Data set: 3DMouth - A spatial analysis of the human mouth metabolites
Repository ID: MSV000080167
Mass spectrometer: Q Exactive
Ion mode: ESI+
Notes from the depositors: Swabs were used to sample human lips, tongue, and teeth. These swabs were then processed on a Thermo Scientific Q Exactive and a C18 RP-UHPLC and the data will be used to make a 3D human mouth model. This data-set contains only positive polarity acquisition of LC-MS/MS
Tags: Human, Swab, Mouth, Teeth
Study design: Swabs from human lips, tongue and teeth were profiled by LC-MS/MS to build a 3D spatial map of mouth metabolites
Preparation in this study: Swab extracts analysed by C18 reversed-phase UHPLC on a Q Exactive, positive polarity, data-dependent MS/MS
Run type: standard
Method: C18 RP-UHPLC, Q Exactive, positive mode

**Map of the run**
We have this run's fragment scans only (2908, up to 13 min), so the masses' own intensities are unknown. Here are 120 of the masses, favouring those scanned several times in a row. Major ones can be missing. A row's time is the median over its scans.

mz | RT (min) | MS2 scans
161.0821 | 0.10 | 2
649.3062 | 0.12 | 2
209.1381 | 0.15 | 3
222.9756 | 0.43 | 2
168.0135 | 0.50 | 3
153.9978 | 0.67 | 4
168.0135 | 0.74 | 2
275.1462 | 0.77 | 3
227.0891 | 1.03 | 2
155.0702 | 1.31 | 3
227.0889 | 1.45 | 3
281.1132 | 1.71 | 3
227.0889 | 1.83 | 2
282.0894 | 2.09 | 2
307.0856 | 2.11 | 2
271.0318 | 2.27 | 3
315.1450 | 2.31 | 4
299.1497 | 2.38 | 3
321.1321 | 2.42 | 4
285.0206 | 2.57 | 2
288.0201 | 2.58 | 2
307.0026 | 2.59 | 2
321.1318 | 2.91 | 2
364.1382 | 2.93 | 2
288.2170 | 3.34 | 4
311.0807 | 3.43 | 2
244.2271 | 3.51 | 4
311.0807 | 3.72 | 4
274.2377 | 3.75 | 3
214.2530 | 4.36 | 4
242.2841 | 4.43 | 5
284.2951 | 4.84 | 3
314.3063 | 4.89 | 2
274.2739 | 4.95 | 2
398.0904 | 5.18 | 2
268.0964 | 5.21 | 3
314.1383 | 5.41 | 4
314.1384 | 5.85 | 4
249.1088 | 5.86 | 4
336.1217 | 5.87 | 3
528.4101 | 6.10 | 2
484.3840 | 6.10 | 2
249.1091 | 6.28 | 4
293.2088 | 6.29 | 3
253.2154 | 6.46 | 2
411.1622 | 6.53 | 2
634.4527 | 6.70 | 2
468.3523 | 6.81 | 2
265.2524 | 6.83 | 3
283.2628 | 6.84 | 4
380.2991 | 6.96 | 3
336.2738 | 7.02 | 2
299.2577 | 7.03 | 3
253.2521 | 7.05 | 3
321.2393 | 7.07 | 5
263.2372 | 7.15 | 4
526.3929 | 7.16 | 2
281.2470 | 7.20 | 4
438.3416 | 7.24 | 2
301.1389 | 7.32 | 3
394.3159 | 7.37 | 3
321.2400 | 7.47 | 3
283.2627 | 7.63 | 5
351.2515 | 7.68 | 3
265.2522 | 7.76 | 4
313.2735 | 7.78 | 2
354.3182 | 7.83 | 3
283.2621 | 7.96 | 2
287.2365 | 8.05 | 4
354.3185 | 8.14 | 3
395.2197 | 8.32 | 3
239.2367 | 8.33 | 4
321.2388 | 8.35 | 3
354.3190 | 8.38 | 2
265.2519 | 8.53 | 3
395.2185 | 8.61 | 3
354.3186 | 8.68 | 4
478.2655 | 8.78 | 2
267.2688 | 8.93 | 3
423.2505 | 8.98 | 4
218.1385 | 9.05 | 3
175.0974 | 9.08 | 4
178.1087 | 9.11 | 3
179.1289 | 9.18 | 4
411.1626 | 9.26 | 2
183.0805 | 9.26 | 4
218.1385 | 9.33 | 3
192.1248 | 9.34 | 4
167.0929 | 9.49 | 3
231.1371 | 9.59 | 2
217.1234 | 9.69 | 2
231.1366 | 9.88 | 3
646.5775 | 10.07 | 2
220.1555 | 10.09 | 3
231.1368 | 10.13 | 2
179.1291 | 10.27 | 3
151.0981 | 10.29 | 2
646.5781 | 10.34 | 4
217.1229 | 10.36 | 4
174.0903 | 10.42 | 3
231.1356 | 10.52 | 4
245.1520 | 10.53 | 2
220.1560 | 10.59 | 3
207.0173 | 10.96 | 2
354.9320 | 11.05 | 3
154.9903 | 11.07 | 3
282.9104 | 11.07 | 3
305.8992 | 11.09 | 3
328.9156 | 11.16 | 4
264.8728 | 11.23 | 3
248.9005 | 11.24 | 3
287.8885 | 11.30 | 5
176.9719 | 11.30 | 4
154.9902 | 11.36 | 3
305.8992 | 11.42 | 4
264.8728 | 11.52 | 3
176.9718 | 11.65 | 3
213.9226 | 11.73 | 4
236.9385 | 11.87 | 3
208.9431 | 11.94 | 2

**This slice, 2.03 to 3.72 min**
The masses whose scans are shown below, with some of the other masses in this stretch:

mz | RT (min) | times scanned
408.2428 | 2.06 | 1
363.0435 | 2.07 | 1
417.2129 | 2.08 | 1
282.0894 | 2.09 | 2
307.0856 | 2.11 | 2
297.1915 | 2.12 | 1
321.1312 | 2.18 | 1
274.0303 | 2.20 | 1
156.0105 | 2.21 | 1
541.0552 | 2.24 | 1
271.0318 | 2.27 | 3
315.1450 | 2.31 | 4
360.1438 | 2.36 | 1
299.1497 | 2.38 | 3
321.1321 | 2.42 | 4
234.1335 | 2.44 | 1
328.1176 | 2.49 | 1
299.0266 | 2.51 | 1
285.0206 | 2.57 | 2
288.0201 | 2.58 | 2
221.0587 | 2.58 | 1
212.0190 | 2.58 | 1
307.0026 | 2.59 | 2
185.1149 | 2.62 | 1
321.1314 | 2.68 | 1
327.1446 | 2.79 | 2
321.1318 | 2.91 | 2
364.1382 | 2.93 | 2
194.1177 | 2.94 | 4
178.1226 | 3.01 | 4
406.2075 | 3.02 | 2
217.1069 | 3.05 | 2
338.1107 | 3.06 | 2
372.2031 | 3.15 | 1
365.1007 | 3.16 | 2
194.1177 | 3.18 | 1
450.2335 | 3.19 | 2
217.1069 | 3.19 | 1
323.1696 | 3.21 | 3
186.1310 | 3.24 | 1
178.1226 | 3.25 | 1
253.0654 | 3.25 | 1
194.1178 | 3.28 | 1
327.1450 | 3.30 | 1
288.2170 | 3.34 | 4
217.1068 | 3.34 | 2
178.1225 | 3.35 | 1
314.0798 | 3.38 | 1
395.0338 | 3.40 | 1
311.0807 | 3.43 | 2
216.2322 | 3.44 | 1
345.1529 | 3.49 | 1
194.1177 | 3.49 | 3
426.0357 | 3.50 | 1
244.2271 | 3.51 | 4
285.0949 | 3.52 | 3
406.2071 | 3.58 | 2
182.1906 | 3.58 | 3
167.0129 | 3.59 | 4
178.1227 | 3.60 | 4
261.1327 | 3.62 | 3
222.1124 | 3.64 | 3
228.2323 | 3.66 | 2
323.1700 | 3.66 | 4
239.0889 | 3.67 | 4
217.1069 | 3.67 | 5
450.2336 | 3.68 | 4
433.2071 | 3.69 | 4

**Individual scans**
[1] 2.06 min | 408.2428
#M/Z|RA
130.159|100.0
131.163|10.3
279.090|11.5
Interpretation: Fragments with one fitting formula: 130.159 C8H20N+. Candidate ion formulas, none certain: C19H38NO6S+ 0.11. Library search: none.

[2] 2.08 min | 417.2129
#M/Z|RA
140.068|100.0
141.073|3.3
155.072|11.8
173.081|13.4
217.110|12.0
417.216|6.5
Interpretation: Candidate ion formulas, none certain: C21H29N4O5+ 0.11. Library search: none.

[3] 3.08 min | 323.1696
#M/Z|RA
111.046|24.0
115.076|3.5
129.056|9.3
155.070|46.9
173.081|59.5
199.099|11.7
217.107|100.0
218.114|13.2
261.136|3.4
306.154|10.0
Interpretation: Composition C14H27O8+; not identified further.

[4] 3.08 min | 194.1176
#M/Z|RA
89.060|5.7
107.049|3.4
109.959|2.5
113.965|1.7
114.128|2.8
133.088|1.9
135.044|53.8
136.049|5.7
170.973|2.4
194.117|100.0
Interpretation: Composition C11H16NO2+; not identified further.

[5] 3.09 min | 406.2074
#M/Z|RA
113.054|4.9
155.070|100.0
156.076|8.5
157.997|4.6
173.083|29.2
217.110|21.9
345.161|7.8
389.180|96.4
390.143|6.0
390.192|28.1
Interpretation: Composition C18H32NO9+; not identified further.

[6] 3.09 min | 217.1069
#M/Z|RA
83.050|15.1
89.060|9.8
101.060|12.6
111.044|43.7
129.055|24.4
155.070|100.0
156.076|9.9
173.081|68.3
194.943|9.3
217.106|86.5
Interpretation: Composition C10H17O5+; not identified further.

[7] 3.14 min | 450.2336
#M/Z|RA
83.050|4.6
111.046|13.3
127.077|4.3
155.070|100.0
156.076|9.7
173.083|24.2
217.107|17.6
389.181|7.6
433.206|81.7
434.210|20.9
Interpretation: Composition C20H36NO10+; not identified further. Class: Carboxylic acids and derivatives.

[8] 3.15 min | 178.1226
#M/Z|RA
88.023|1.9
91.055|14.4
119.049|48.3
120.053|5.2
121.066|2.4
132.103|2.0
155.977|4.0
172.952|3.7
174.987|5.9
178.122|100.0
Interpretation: Composition C11H16NO+; not identified further.

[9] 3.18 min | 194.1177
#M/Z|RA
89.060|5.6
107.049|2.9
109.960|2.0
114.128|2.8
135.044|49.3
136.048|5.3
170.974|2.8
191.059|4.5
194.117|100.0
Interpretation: Composition C11H16NO2+; not identified further.

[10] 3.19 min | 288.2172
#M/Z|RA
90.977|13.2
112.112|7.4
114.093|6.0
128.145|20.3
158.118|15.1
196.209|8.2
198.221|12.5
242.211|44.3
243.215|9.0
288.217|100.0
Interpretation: Composition C15H30NO4+; not identified further.

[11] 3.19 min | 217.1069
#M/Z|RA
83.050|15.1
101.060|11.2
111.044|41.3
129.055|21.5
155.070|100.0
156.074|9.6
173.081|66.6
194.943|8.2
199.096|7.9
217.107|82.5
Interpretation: Composition C10H17O5+; not identified further.

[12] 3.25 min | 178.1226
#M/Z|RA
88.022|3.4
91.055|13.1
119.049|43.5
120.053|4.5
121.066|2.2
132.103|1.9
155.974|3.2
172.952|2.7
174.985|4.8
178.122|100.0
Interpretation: Composition C11H16NO+; not identified further.

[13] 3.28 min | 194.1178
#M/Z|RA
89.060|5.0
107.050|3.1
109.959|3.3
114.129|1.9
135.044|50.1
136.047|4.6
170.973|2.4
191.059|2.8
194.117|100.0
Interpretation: Composition C11H16NO2+; not identified further.

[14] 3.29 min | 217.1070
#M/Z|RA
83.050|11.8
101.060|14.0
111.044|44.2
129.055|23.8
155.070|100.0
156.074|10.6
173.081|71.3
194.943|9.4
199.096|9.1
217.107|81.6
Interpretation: Composition C10H17O5+; not identified further.

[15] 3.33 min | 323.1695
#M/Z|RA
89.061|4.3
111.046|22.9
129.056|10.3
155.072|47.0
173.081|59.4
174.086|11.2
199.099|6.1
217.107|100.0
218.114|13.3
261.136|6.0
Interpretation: Composition C14H27O8+; not identified further. Class: Fatty Acyls.

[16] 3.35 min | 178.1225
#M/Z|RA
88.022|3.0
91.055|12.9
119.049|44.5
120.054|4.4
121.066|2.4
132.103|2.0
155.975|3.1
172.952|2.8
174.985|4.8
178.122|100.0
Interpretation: Composition C11H16NO+; not identified further.

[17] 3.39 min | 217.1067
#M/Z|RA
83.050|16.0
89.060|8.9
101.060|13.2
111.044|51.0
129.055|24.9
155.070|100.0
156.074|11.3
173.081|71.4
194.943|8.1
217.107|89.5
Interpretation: Composition C10H17O5+; not identified further.

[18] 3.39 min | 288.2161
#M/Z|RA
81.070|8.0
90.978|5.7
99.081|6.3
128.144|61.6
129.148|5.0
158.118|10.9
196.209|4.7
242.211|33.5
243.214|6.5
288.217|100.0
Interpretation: Composition C15H30NO4+; not identified further.

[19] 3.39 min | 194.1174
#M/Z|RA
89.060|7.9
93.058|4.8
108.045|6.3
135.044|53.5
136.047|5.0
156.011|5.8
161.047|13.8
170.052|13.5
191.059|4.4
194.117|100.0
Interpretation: Composition C11H16NO2+; not identified further.
Structure candidates for C11H16NO2 [M]+, most likely first: 0.15 (4-carboxyphenyl)methyl-trimethylazanium, C[N+](C)(C)Cc1ccc(C(=O)O)cc1; 0.07 C[N+](C)(C)CC(=O)c1ccc(O)cc1 (in silico); 0.78 something else

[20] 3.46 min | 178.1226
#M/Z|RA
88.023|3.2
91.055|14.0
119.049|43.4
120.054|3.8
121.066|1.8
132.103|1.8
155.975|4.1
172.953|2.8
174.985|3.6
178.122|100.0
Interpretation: Composition C11H16NO+; not identified further.

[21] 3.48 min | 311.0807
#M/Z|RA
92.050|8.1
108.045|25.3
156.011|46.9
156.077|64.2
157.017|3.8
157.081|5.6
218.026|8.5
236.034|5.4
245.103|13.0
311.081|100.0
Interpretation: Sulfadimethoxine, C12H14N4O4S, [M+H]+, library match (level 2). SMILES COc1cc(NS(=O)(=O)c2ccc(N)cc2)nc(OC)n1 Alternative with the same formula: Sulfadoxine (COc1ncnc(NS(=O)(=O)c2ccc(N)cc2)c1OC).

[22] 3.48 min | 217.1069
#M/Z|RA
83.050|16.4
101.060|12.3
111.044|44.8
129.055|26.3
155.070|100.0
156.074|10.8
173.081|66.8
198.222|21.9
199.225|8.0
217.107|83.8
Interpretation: Composition C10H17O5+; not identified further.

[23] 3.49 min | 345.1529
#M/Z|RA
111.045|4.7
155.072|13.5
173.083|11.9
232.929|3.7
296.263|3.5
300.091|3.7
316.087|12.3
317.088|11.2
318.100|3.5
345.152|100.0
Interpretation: Ion formula probably C16H25O8+. This scan alone may not settle the call.

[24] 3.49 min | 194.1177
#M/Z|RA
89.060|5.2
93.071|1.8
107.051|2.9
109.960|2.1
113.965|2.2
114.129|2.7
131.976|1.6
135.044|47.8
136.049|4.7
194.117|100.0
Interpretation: Composition C11H16NO2+; not identified further.

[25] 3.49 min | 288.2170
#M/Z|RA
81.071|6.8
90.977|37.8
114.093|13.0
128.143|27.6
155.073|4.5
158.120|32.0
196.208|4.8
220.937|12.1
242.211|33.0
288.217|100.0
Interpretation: Mass differences fit CH2O2 to 242.211. Composition C15H30NO4+; not identified further. This scan alone may not settle the call.

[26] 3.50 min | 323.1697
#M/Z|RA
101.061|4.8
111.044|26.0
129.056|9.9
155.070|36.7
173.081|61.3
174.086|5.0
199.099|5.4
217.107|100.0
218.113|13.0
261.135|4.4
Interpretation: Composition C14H27O8+; not identified further.

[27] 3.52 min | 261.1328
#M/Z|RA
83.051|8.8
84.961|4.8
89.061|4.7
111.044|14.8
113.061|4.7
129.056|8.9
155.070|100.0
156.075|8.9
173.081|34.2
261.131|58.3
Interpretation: Probably not a sample metabolite as such: magnesium adduct ion, MgC12H19N3O2+.

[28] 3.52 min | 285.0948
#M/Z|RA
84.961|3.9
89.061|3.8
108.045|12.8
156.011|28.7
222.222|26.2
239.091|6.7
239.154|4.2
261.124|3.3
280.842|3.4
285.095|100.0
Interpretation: Mass differences fit CH2O2 to 239.091. Ion formula probably C11H18NaO7+. Another ion of the same compound would help confirm this.

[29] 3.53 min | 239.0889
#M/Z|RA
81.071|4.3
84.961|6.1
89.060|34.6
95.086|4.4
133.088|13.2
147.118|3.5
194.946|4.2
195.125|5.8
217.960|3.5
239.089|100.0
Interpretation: Tentatively Lactone G (AA-DEG), O=C1CCCCC(=O)OCCOCCO1 (C10H16O5, [M+Na]+). Another ion of the same compound would help confirm this.

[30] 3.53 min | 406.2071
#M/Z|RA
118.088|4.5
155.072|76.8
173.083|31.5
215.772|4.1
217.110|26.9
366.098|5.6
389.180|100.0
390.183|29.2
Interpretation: Composition C18H32NO9+; not identified further.

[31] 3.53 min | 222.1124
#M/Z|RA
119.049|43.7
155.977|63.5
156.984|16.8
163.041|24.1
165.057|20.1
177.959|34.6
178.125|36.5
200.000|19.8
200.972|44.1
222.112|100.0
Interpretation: Mass differences fit C3H9N to 163.041. Composition C12H16NO3+; not identified further.

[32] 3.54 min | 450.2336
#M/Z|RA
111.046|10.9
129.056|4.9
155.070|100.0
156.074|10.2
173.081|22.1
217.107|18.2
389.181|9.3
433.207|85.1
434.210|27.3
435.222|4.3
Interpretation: Mass differences fit NH3 to 433.207. Likely 1,4,7,14,17,20-hexaoxacyclohexacosane-8,13,21,26-tetrone, O=C1CCCCC(=O)OCCOCCOC(=O)CCCCC(=O)OCCOCCO1 (C20H32O10, [M+NH4]+).
Structure candidates for C20H32O10 [M+NH4]+, most likely first: 0.74 1,4,7,14,17,20-hexaoxacyclohexacosane-8,13,21,26-tetrone, O=C1CCCCC(=O)OCCOCCOC(=O)CCCCC(=O)OCCOCCO1; 0.26 something else

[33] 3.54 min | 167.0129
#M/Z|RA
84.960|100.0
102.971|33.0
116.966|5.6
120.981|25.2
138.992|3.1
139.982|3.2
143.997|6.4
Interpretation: Reads as inorganic or metal-containing ion.

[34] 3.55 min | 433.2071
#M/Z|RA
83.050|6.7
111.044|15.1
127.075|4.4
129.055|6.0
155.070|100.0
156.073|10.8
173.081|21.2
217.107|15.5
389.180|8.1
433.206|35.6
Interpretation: Tentatively 1,4,7,14,17,20-hexaoxacyclohexacosane-8,13,21,26-tetrone, O=C1CCCCC(=O)OCCOCCOC(=O)CCCCC(=O)OCCOCCO1 (C20H32O10, [M+H]+).
Structure candidates for C20H32O10 [M+H]+, most likely first: 0.67 1,4,7,14,17,20-hexaoxacyclohexacosane-8,13,21,26-tetrone, O=C1CCCCC(=O)OCCOCCOC(=O)CCCCC(=O)OCCOCCO1; 0.33 something else

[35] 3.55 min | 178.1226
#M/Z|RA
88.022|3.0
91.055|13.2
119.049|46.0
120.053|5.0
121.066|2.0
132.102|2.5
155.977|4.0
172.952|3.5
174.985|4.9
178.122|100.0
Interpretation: Composition C11H16NO+; not identified further.

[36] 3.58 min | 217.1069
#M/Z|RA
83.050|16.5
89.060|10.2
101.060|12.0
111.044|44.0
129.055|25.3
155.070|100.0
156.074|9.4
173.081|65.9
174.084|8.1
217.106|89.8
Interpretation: Composition C10H17O5+; not identified further.

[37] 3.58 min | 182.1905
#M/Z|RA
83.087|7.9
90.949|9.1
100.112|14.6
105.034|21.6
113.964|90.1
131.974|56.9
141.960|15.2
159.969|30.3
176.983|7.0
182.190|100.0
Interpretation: Composition C12H24N+; not identified further. Some main peaks are unassigned, so the spectrum may be mixed.

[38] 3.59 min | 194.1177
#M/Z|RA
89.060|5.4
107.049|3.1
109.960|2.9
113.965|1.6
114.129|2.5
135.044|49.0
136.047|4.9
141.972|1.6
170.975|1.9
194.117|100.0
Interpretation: Composition C11H16NO2+; not identified further.

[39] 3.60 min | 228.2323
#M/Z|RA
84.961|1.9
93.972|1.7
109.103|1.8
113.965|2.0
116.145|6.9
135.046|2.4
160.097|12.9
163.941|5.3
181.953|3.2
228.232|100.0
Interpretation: Ion formula probably C14H30NO+.

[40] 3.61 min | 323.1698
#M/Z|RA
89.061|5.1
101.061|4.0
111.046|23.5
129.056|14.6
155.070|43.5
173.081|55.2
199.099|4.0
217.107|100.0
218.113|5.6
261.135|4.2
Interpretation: Composition C14H27O8+; not identified further. Class: Fatty Acyls.

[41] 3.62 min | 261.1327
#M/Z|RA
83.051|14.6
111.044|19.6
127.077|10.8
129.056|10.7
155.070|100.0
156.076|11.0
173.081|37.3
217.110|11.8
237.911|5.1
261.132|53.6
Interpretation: Probably not a sample metabolite as such: magnesium adduct ion, MgC12H19N3O2+.

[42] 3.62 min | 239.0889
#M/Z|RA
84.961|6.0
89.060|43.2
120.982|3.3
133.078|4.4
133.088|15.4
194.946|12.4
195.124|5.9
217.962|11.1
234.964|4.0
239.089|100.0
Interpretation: Tentatively Lactone G (AA-DEG), O=C1CCCCC(=O)OCCOCCO1 (C10H16O5, [M+Na]+). Another ion of the same compound would help confirm this.

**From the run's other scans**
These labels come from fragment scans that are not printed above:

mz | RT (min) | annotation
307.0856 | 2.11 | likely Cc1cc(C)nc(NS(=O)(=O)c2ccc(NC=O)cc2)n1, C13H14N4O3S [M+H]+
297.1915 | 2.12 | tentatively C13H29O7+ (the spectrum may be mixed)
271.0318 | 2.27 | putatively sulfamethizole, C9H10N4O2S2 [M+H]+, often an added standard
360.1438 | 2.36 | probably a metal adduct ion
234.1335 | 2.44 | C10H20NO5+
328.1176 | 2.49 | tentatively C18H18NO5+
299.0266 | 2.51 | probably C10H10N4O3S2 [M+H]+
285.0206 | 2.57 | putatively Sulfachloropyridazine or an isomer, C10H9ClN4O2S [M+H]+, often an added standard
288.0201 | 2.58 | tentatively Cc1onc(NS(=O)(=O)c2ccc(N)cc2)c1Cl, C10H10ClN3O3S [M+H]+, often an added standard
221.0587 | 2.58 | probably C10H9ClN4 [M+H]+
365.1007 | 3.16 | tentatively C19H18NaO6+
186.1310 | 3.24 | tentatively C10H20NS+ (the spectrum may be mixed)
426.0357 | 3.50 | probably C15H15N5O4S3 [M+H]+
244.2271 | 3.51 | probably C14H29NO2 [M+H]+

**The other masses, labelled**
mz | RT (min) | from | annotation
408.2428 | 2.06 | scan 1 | unlabelled
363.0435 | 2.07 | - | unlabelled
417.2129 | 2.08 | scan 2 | unlabelled
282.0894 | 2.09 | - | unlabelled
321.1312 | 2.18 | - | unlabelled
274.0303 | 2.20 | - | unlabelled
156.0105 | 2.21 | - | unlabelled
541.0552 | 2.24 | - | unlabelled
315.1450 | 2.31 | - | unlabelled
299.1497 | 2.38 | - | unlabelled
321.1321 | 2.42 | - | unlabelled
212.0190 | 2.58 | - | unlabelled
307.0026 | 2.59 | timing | probably [M+Na]+ of the molecule that gives 285.0206 (putatively Sulfachloropyridazine or an isomer), often an added standard
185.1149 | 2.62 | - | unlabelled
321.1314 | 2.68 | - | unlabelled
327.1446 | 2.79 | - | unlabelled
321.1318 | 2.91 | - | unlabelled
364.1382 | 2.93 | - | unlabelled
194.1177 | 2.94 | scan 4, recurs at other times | C11H16NO2+ (perhaps background, or a peak's tail)
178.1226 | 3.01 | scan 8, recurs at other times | C11H16NO+ (perhaps background, or a peak's tail)
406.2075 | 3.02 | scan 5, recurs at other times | C18H32NO9+ (perhaps background, or a peak's tail)
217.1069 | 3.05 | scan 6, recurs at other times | C10H17O5+ (perhaps background, or a peak's tail)
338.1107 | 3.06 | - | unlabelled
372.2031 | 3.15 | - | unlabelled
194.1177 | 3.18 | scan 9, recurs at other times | C11H16NO2+ (perhaps background, or a peak's tail)
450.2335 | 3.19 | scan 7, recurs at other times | C20H36NO10+ (perhaps background, or a peak's tail)
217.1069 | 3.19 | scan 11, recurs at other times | C10H17O5+ (perhaps background, or a peak's tail)
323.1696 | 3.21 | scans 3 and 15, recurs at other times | C14H27O8+ (perhaps background, or a peak's tail)
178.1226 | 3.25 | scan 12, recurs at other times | C11H16NO+ (perhaps background, or a peak's tail)
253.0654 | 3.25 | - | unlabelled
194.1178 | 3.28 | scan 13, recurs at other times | C11H16NO2+ (perhaps background, or a peak's tail)
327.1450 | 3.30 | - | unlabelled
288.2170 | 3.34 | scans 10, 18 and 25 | C15H30NO4+
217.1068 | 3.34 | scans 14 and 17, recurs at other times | C10H17O5+ (perhaps background, or a peak's tail)
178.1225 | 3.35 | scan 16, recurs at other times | C11H16NO+ (perhaps background, or a peak's tail)
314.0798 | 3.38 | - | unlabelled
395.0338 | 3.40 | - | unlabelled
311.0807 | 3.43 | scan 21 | putatively Sulfadimethoxine or an isomer, C12H14N4O4S [M+H]+, often an added standard
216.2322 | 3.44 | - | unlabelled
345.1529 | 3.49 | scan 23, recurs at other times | tentatively C16H25O8+ (perhaps background, or a peak's tail)
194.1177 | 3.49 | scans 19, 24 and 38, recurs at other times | C11H16NO2+ (perhaps background, or a peak's tail)
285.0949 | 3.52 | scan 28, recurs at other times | tentatively C11H18NaO7+ (perhaps background, or a peak's tail)
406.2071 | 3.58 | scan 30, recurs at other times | C18H32NO9+ (perhaps background, or a peak's tail)
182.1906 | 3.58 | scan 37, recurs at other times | probably C12H24N+ (the spectrum may be mixed) (perhaps background, or a peak's tail)
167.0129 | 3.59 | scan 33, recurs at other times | probably an inorganic or metal-containing ion (perhaps background, or a peak's tail)
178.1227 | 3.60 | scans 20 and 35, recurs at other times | C11H16NO+ (perhaps background, or a peak's tail)
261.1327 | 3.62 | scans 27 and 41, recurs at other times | probably a magnesium adduct ion (perhaps background, or a peak's tail)
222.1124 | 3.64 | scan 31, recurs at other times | probably C12H16NO3+ (perhaps background, or a peak's tail)
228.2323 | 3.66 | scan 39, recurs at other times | tentatively C14H30NO+ (perhaps background, or a peak's tail)
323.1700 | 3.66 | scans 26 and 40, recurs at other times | C14H27O8+ (perhaps background, or a peak's tail)
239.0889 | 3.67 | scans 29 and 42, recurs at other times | tentatively Lactone G (AA-DEG), C10H16O5 [M+Na]+, usually a lab contaminant (perhaps background, or a peak's tail)
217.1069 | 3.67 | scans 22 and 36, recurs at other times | C10H17O5+ (perhaps background, or a peak's tail)
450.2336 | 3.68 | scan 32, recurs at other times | likely 1,4,7,14,17,20-hexaoxacyclohexacosane-8,13,21,26-tetrone, C20H32O10 [M+NH4]+, usually a lab contaminant (perhaps background, or a peak's tail)
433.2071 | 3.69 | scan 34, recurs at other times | tentatively 1,4,7,14,17,20-hexaoxacyclohexacosane-8,13,21,26-tetrone, C20H32O10 [M+H]+, usually a lab contaminant (perhaps background, or a peak's tail)

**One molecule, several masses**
- At 2.57 min, 2 masses probably come from one molecule, putatively Sulfachloropyridazine or an isomer (C10H9ClN4O2S), often an added standard: 285.0206 [M+H]+ and 307.0026 [M+Na]+.